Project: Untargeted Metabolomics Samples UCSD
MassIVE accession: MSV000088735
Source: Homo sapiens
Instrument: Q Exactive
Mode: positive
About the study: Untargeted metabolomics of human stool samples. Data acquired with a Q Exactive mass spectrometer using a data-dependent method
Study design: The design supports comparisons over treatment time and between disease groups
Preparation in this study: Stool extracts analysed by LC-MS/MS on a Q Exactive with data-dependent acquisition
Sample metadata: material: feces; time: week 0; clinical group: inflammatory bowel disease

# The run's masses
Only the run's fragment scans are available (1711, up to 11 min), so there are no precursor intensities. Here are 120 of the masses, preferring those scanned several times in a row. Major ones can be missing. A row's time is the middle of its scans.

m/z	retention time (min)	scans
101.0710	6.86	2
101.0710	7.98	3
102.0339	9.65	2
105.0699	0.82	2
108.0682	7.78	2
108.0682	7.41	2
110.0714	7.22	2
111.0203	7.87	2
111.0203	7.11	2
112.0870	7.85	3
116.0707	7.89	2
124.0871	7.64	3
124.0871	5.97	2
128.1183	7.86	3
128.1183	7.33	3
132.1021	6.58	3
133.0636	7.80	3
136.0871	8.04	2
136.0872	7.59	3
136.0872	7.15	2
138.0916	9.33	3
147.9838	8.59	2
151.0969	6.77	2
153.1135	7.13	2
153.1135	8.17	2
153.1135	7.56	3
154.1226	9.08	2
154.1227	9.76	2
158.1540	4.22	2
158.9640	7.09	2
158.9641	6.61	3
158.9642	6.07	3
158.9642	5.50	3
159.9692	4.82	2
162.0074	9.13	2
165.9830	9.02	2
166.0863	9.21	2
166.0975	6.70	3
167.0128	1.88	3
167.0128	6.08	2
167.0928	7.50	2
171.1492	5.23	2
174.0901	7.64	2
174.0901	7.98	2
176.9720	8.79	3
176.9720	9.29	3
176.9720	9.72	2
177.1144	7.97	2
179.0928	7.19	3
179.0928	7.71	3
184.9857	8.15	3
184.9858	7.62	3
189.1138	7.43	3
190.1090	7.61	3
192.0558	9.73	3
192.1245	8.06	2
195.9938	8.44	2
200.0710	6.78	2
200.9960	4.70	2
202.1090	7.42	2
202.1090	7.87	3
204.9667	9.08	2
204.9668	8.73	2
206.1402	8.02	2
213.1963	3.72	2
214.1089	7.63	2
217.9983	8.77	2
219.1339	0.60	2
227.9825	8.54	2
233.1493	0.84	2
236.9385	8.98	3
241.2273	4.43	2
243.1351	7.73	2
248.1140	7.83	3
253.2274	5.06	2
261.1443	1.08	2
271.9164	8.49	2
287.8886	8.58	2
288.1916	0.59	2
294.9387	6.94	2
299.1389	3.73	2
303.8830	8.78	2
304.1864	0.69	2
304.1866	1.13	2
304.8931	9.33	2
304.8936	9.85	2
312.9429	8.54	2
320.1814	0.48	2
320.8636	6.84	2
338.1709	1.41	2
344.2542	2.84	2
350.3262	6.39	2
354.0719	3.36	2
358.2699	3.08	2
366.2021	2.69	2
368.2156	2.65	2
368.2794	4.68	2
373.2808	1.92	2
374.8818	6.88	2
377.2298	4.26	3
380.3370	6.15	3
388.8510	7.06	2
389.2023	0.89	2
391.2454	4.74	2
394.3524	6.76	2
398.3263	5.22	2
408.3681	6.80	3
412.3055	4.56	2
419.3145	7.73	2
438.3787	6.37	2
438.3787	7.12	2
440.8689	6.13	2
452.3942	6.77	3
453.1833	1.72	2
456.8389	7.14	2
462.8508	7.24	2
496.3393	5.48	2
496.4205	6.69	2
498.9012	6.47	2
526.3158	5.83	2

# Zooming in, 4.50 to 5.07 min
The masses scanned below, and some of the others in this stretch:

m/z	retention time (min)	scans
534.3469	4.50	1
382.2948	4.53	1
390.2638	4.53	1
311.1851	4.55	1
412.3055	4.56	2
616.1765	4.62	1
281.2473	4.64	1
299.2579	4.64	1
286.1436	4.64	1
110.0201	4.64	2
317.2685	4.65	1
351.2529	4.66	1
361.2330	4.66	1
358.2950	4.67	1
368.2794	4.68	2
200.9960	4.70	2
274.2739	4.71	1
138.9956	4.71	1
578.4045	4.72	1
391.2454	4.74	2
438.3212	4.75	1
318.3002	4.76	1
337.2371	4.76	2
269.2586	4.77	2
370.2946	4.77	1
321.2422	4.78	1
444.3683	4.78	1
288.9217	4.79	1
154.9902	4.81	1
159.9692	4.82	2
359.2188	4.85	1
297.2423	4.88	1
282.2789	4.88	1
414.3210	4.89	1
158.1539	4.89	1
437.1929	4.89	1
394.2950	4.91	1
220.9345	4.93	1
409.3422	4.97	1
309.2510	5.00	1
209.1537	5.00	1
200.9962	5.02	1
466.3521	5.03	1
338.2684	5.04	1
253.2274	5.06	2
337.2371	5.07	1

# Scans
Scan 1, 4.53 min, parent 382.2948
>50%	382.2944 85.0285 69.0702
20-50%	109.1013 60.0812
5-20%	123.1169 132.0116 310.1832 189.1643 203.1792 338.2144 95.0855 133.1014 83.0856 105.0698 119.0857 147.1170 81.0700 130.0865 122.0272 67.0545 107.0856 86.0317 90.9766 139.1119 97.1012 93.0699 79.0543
Ion formula C22H40NO4+; adduct and structure open.
Fragment ions: 60.0812 = C3H10N+; 67.0545 = C5H7+; 69.0702 = C5H9+; 79.0543 = C6H7+; 81.0700 = C6H9+; 83.0856 = C6H11+; 85.0285 = C4H5O2+; 93.0699 = C7H9+; 95.0855 = C7H11+; 97.1012 = C7H13+; 105.0698 = C8H9+; 107.0856 = C8H11+; 109.1013 = C8H13+; 119.0857 = C9H11+; 123.1169 = C9H15+; 130.0865 = C6H12NO2+; 133.1014 = C10H13+; 139.1119 = C9H15O+; 147.1170 = C11H15+; 189.1643 = C14H21+; 203.1792 = C15H23+; 382.2944 = C22H40NO4+ precursor

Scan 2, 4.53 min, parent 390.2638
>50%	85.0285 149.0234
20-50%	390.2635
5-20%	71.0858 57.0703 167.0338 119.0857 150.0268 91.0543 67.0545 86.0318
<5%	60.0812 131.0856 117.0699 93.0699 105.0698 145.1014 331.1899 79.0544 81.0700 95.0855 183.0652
Ion formula C23H36NO4+; adduct and structure open. Class: Fatty Acyls.
Fragment ions: 57.0703 = C4H9+; 60.0812 = C3H10N+; 67.0545 = C5H7+; 71.0858 = C5H11+; 85.0285 = C4H5O2+; 91.0543 = C7H7+; 93.0699 = C7H9+; 105.0698 = C8H9+; 117.0699 = C9H9+; 119.0857 = C9H11+; 131.0856 = C10H11+; 145.1014 = C11H13+; 149.0234 = C8H5O3+; 167.0338 = C8H7O4+; 390.2635 = C23H36NO4+ precursor

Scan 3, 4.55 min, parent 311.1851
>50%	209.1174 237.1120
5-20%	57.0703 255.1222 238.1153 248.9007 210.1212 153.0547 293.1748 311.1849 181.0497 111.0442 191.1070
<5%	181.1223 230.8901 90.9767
Tentative composition C17H27O5+.
Fragment ions: 57.0703 = C4H9+; 111.0442 = C6H7O2+; 153.0547 = C8H9O3+; 181.0497 = C9H9O4+; 181.1223 = C11H17O2+; 191.1070 = C12H15O2+; 209.1174 = C12H17O3+; 237.1120 = C13H17O4+ (loss of C4H10O); 255.1222 = C13H19O5+ (loss of C4H8); 293.1748 = C17H25O4+ (loss of H2O); 311.1849 = C17H27O5+ precursor

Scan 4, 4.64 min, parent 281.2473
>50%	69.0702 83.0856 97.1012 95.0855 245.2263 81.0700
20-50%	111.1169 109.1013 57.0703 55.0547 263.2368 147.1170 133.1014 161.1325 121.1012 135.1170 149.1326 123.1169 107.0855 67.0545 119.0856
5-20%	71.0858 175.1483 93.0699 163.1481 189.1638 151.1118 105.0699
Ion formula C18H33O2+; adduct and structure open. Class: Fatty Acyls.
Fragment ions: 55.0547 = C4H7+; 57.0703 = C4H9+; 67.0545 = C5H7+; 69.0702 = C5H9+; 71.0858 = C5H11+; 81.0700 = C6H9+; 83.0856 = C6H11+; 93.0699 = C7H9+; 95.0855 = C7H11+; 97.1012 = C7H13+; 105.0699 = C8H9+; 107.0855 = C8H11+; 109.1013 = C8H13+; 111.1169 = C8H15+; 119.0856 = C9H11+; 121.1012 = C9H13+; 123.1169 = C9H15+; 133.1014 = C10H13+; 135.1170 = C10H15+; 147.1170 = C11H15+; 149.1326 = C11H17+; 151.1118 = C10H15O+; 163.1481 = C12H19+; 245.2263 = C18H29+ (loss of 2 H2O); 263.2368 = C18H31O+ (loss of H2O)

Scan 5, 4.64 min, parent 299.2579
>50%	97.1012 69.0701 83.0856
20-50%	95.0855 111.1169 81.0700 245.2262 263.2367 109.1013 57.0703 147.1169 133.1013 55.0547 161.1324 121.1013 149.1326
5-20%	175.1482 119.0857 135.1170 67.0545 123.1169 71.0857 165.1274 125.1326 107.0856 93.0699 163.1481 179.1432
Ion formula C18H35O3+; adduct and structure open.
Fragment ions: 55.0547 = C4H7+; 57.0703 = C4H9+; 67.0545 = C5H7+; 69.0701 = C5H9+; 71.0857 = C5H11+; 81.0700 = C6H9+; 83.0856 = C6H11+; 93.0699 = C7H9+; 95.0855 = C7H11+; 97.1012 = C7H13+; 107.0856 = C8H11+; 109.1013 = C8H13+; 111.1169 = C8H15+; 119.0857 = C9H11+; 121.1013 = C9H13+; 123.1169 = C9H15+; 125.1326 = C9H17+; 133.1013 = C10H13+; 135.1170 = C10H15+; 147.1169 = C11H15+; 149.1326 = C11H17+; 161.1324 = C12H17+; 163.1481 = C12H19+; 245.2262 = C18H29+ (loss of 3 H2O); 263.2367 = C18H31O+ (loss of 2 H2O)

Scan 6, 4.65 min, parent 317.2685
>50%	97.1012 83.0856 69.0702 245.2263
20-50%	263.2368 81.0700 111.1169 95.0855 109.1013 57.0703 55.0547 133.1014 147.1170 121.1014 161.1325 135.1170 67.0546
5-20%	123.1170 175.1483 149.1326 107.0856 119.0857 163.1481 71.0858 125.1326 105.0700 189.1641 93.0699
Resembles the [M+H]+ spectrum of Methyl 12-hydroxyoctadecanoate (CCCCCCC(O)CCCCCCCCCCC(=O)OC, m/z 315.2894); the precursor differs by +O -CH2. Formula C18H36O4, [M+H]+. The formula is firmer than the structure.
Fragment ions: 55.0547 = C4H7+; 57.0703 = C4H9+; 67.0546 = C5H7+; 69.0702 = C5H9+; 71.0858 = C5H11+; 81.0700 = C6H9+; 83.0856 = C6H11+; 93.0699 = C7H9+; 95.0855 = C7H11+; 97.1012 = C7H13+; 107.0856 = C8H11+; 109.1013 = C8H13+; 111.1169 = C8H15+; 121.1014 = C9H13+; 123.1170 = C9H15+; 125.1326 = C9H17+; 135.1170 = C10H15+; 149.1326 = C11H17+; 163.1481 = C12H19+

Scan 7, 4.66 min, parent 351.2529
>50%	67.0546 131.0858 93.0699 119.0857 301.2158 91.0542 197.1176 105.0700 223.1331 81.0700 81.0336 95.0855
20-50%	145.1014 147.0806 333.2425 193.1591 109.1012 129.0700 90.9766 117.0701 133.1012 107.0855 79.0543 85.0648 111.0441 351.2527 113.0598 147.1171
C21H35O4+; most likely C21H34O4 as [M+H]+. No structure assigned.
Fragment ions: 67.0546 = C5H7+; 79.0543 = C6H7+; 81.0336 = C5H5O+; 81.0700 = C6H9+; 85.0648 = C5H9O+; 91.0542 = C7H7+; 93.0699 = C7H9+; 95.0855 = C7H11+; 105.0700 = C8H9+; 107.0855 = C8H11+; 109.1012 = C8H13+; 111.0441 = C6H7O2+; 113.0598 = C6H9O2+; 117.0701 = C9H9+; 119.0857 = C9H11+; 129.0700 = C10H9+; 131.0858 = C10H11+; 133.1012 = C10H13+; 145.1014 = C11H13+; 147.0806 = C10H11O+; 147.1171 = C11H15+; 193.1591 = C13H21O+; 197.1176 = C11H17O3+; 223.1331 = C13H19O3+; 301.2158 = C20H29O2+; 333.2425 = C21H33O3+ (loss of H2O); 351.2527 = C21H35O4+ precursor

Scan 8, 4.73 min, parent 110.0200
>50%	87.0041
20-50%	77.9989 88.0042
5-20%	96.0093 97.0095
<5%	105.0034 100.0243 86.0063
Likely inorganic or metal-containing ion.

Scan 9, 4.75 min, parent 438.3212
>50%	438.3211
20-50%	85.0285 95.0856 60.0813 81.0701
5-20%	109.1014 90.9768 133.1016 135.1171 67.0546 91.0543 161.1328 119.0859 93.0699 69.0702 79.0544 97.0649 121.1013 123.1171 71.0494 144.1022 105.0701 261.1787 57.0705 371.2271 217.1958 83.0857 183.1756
Fragments are those of a acylcarnitine. Mass fits CAR 18:3;O, C25H43NO5, as [M+H]+. Only the carbons, unsaturation and extra oxygens of the chain are known.
Fragment ions: 57.0705 = C4H9+; 60.0813 = C3H10N+; 67.0546 = C5H7+; 69.0702 = C5H9+; 71.0494 = C4H7O+; 79.0544 = C6H7+; 81.0701 = C6H9+; 83.0857 = C6H11+; 85.0285 = C4H5O2+; 91.0543 = C7H7+; 93.0699 = C7H9+; 95.0856 = C7H11+; 97.0649 = C6H9O+; 105.0701 = C8H9+; 109.1014 = C8H13+; 119.0859 = C9H11+; 121.1013 = C9H13+; 123.1171 = C9H15+; 133.1016 = C10H13+; 135.1171 = C10H15+; 144.1022 = C7H14NO2+; 161.1328 = C12H17+; 217.1958 = C16H25+; 438.3211 = C25H44NO5+ precursor

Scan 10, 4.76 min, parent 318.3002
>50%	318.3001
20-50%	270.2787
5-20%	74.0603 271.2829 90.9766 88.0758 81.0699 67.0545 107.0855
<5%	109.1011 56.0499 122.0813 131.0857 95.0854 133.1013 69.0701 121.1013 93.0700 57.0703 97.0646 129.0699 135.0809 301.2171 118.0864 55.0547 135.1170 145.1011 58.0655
Tentative composition C18H40NO3+.
Fragment ions: 55.0547 = C4H7+; 56.0499 = C3H6N+; 57.0703 = C4H9+; 58.0655 = C3H8N+; 67.0545 = C5H7+; 69.0701 = C5H9+; 74.0603 = C3H8NO+; 81.0699 = C6H9+; 88.0758 = C4H10NO+; 93.0700 = C7H9+; 95.0854 = C7H11+; 97.0646 = C6H9O+; 107.0855 = C8H11+; 109.1011 = C8H13+; 118.0864 = C5H12NO2+; 121.1013 = C9H13+; 122.0813 = C4H12NO3+; 133.1013 = C10H13+; 135.1170 = C10H15+; 270.2787 = C17H36NO+ (loss of CH4O2); 318.3001 = C18H40NO3+ precursor
Structure candidates for C18H36O3 [M+NH4]+, most likely first: 2-hydroxyoctadecanoate, CCCCCCCCCCCCCCCCC(O)C(=O)O: 0.07; 5-hydroxy-octadecanoate, CCCCCCCCCCCCCC(O)CCCC(=O)O: 0.04; 6-hydroxyoctadecanoic acid, CCCCCCCCCCCCC(O)CCCCC(=O)O: 0.04; none of these: 0.85

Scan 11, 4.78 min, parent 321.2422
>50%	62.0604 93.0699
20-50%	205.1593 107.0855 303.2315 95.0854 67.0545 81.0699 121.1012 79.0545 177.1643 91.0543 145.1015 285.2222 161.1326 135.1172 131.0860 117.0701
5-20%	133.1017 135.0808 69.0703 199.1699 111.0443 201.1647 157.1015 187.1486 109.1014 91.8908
C20H33O3+; most likely C20H32O3 as [M+H]+. No structure assigned.
Fragment ions: 67.0545 = C5H7+; 69.0703 = C5H9+; 79.0545 = C6H7+; 81.0699 = C6H9+; 91.0543 = C7H7+; 93.0699 = C7H9+; 95.0854 = C7H11+; 107.0855 = C8H11+; 109.1014 = C8H13+; 111.0443 = C6H7O2+; 117.0701 = C9H9+; 121.1012 = C9H13+; 131.0860 = C10H11+; 133.1017 = C10H13+; 135.0808 = C9H11O+; 135.1172 = C10H15+; 145.1015 = C11H13+; 157.1015 = C12H13+; 161.1326 = C12H17+; 177.1643 = C13H21+; 187.1486 = C14H19+; 199.1699 = C12H23O2+; 201.1647 = C15H21+; 205.1593 = C14H21O+; 285.2222 = C20H29O+ (loss of 2 H2O); 303.2315 = C20H31O2+ (loss of H2O)

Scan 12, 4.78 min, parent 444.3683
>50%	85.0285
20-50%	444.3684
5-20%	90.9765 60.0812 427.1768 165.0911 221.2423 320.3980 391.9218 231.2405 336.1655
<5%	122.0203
Lipid: CAR 18:0;O (C25H49NO5, [M+H]+).
Fragment ions: 60.0812 = C3H10N+; 85.0285 = C4H5O2+; 165.0911 = C10H13O2+; 444.3684 = C25H50NO5+ precursor

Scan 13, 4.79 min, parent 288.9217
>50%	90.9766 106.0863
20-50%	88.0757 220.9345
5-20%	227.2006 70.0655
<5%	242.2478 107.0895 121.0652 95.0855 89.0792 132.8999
Likely inorganic or metal-containing ion.

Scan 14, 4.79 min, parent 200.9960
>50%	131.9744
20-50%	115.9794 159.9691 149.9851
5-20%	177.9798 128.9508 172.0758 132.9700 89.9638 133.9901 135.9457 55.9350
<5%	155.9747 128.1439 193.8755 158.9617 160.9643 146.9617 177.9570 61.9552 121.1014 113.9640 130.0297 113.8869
Likely inorganic or metal-containing ion.

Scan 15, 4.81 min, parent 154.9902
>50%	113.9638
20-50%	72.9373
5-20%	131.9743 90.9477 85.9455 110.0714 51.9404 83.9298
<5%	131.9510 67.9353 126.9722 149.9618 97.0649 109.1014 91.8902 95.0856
Likely inorganic or metal-containing ion.

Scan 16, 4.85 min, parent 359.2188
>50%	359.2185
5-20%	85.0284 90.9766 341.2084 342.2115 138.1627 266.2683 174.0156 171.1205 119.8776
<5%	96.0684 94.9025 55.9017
Tentative composition C20H32NaO4+.

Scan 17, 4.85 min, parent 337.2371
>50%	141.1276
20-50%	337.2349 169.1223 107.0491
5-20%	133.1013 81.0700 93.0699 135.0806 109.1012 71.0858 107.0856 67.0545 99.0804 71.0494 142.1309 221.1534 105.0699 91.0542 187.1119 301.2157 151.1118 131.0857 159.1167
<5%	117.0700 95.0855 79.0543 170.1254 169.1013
Ion formula C20H33O4+; adduct and structure open.
Fragment ions: 67.0545 = C5H7+; 71.0494 = C4H7O+; 71.0858 = C5H11+; 79.0543 = C6H7+; 81.0700 = C6H9+; 91.0542 = C7H7+; 93.0699 = C7H9+; 95.0855 = C7H11+; 99.0804 = C6H11O+; 105.0699 = C8H9+; 107.0491 = C7H7O+; 107.0856 = C8H11+; 109.1012 = C8H13+; 117.0700 = C9H9+; 131.0857 = C10H11+; 133.1013 = C10H13+; 135.0806 = C9H11O+; 141.1276 = C9H17O+; 151.1118 = C10H15O+; 159.1167 = C12H15+; 169.1013 = C13H13+; 169.1223 = C10H17O2+; 221.1534 = C14H21O2+; 301.2157 = C20H29O2+ (loss of 2 H2O); 337.2349 = C20H33O4+ precursor

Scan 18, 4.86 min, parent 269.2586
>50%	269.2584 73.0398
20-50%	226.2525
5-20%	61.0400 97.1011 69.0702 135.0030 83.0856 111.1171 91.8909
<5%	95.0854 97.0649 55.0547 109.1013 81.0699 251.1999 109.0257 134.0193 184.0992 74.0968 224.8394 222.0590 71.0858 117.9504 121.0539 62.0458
C16H33N2O+; most likely C16H32N2O as [M+H]+. No structure assigned.
Fragment ions: 55.0547 = C4H7+; 69.0702 = C5H9+; 71.0858 = C5H11+; 73.0398 = C2H5N2O+; 74.0968 = C4H12N+; 81.0699 = C6H9+; 83.0856 = C6H11+; 95.0854 = C7H11+; 97.0649 = C6H9O+; 97.1011 = C7H13+; 109.1013 = C8H13+; 111.1171 = C8H15+; 226.2525 = C15H32N+ (loss of HNCO); 269.2584 = C16H33N2O+ precursor

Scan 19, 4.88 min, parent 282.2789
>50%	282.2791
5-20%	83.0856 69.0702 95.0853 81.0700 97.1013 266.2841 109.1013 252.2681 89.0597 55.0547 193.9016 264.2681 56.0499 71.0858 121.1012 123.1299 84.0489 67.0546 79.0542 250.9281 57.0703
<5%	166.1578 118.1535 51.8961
Ion formula C18H36NO+; adduct and structure open. A better scan would help confirm this.
Fragment ions: 55.0547 = C4H7+; 56.0499 = C3H6N+; 57.0703 = C4H9+; 67.0546 = C5H7+; 69.0702 = C5H9+; 71.0858 = C5H11+; 79.0542 = C6H7+; 81.0700 = C6H9+; 83.0856 = C6H11+; 95.0853 = C7H11+; 97.1013 = C7H13+; 109.1013 = C8H13+; 121.1012 = C9H13+; 252.2681 = C17H34N+ (loss of CH2O); 264.2681 = C18H34N+ (loss of H2O); 282.2791 = C18H36NO+ precursor

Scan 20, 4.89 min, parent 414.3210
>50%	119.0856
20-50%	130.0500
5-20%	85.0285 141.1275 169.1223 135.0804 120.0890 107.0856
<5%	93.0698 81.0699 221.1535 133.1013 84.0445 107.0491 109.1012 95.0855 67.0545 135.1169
Tentative composition C23H44NO5+.
Fragment ions: 85.0285 = C4H5O2+; 93.0698 = C7H9+; 107.0856 = C8H11+; 119.0856 = C9H11+; 130.0500 = C5H8NO3+; 135.0804 = C9H11O+; 141.1275 = C9H17O+; 169.1223 = C10H17O2+

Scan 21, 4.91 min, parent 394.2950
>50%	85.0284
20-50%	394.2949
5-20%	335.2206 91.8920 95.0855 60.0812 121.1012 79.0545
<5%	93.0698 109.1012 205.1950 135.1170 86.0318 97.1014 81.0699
acylcarnitine; CAR 16:3; C23H39NO4; [M+H]+.
Fragment ions: 60.0812 = C3H10N+; 79.0545 = C6H7+; 85.0284 = C4H5O2+; 93.0698 = C7H9+; 95.0855 = C7H11+; 109.1012 = C8H13+; 121.1012 = C9H13+; 135.1170 = C10H15+; 205.1950 = C15H25+; 394.2949 = C23H40NO4+ precursor

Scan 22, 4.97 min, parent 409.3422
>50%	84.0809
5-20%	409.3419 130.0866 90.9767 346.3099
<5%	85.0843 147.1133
C24H45N2O3+; most likely C24H44N2O3 as [M+H]+. No structure assigned. Class: Carboxylic acids and derivatives.
Fragment ions: 84.0809 = C5H10N+; 130.0866 = C6H12NO2+; 147.1133 = C6H15N2O2+; 346.3099 = C23H40NO+ (loss of CH5NO2); 409.3419 = C24H45N2O3+ precursor

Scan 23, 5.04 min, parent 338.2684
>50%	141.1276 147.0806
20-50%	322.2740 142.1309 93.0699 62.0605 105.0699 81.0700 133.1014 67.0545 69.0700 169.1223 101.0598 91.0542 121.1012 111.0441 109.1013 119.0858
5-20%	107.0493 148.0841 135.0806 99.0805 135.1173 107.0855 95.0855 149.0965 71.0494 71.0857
Ion formula C20H36NO3+; adduct and structure open.
Fragment ions: 62.0605 = C2H8NO+; 67.0545 = C5H7+; 69.0700 = C5H9+; 71.0494 = C4H7O+; 71.0857 = C5H11+; 81.0700 = C6H9+; 91.0542 = C7H7+; 93.0699 = C7H9+; 95.0855 = C7H11+; 99.0805 = C6H11O+; 101.0598 = C5H9O2+; 105.0699 = C8H9+; 107.0493 = C7H7O+; 107.0855 = C8H11+; 109.1013 = C8H13+; 111.0441 = C6H7O2+; 119.0858 = C9H11+; 121.1012 = C9H13+; 133.1014 = C10H13+; 135.0806 = C9H11O+; 135.1173 = C10H15+; 141.1276 = C9H17O+; 147.0806 = C10H11O+; 149.0965 = C10H13O+; 169.1223 = C10H17O2+

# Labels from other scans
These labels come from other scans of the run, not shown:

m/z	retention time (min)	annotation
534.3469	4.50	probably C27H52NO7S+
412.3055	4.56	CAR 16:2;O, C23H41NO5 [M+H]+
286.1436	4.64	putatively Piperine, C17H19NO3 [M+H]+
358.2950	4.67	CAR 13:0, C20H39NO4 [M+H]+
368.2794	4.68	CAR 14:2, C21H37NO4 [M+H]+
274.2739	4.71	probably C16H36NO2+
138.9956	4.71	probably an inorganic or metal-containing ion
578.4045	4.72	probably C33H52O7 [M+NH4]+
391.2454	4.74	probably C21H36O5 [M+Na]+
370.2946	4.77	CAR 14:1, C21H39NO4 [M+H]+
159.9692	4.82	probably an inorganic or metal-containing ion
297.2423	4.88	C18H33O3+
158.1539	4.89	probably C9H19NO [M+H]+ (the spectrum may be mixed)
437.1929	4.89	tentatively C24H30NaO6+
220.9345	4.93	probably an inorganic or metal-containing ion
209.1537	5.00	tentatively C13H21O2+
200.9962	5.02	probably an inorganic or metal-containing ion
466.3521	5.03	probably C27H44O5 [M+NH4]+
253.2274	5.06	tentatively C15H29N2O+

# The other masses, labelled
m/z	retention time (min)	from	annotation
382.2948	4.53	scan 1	C22H40NO4+
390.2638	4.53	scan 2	C23H36NO4+
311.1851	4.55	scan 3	tentatively C17H27O5+
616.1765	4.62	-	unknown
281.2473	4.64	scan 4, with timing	probably [M+H-2H2O]+ of the molecule that gives 317.2685 (C18H36O4)
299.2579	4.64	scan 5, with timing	probably [M+H-H2O]+ of the molecule that gives 317.2685 (C18H36O4)
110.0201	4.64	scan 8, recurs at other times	probably an inorganic or metal-containing ion (perhaps background, or a peak's tail)
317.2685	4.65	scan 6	probably C18H36O4 [M+H]+
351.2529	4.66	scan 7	probably C21H34O4 [M+H]+
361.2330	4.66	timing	probably [M+2Na-H]+ of the molecule that gives 317.2685 (C18H36O4)
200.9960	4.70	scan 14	probably an inorganic or metal-containing ion
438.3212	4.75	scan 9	CAR 18:3;O, C25H43NO5 [M+H]+
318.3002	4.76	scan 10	tentatively C18H40NO3+
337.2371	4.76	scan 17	C20H33O4+
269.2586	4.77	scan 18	probably C16H32N2O [M+H]+
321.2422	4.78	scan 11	probably C20H32O3 [M+H]+
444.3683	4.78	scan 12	CAR 18:0;O, C25H49NO5 [M+H]+
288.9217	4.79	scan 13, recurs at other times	probably an inorganic or metal-containing ion (perhaps background, or a peak's tail)
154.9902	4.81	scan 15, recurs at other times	probably an inorganic or metal-containing ion (perhaps background, or a peak's tail)
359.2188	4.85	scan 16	tentatively C20H32NaO4+
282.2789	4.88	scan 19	probably C18H36NO+
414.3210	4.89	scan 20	tentatively C23H44NO5+
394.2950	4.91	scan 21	CAR 16:3, C23H39NO4 [M+H]+
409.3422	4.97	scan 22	probably C24H44N2O3 [M+H]+
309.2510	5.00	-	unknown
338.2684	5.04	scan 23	C20H36NO3+
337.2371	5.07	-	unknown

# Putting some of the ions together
- At 4.65 min, 4 masses probably come from one molecule, C18H36O4: 317.2685 [M+H]+, 299.2579 [M+H-H2O]+, 281.2473 [M+H-2H2O]+ and 361.2330 [M+2Na-H]+.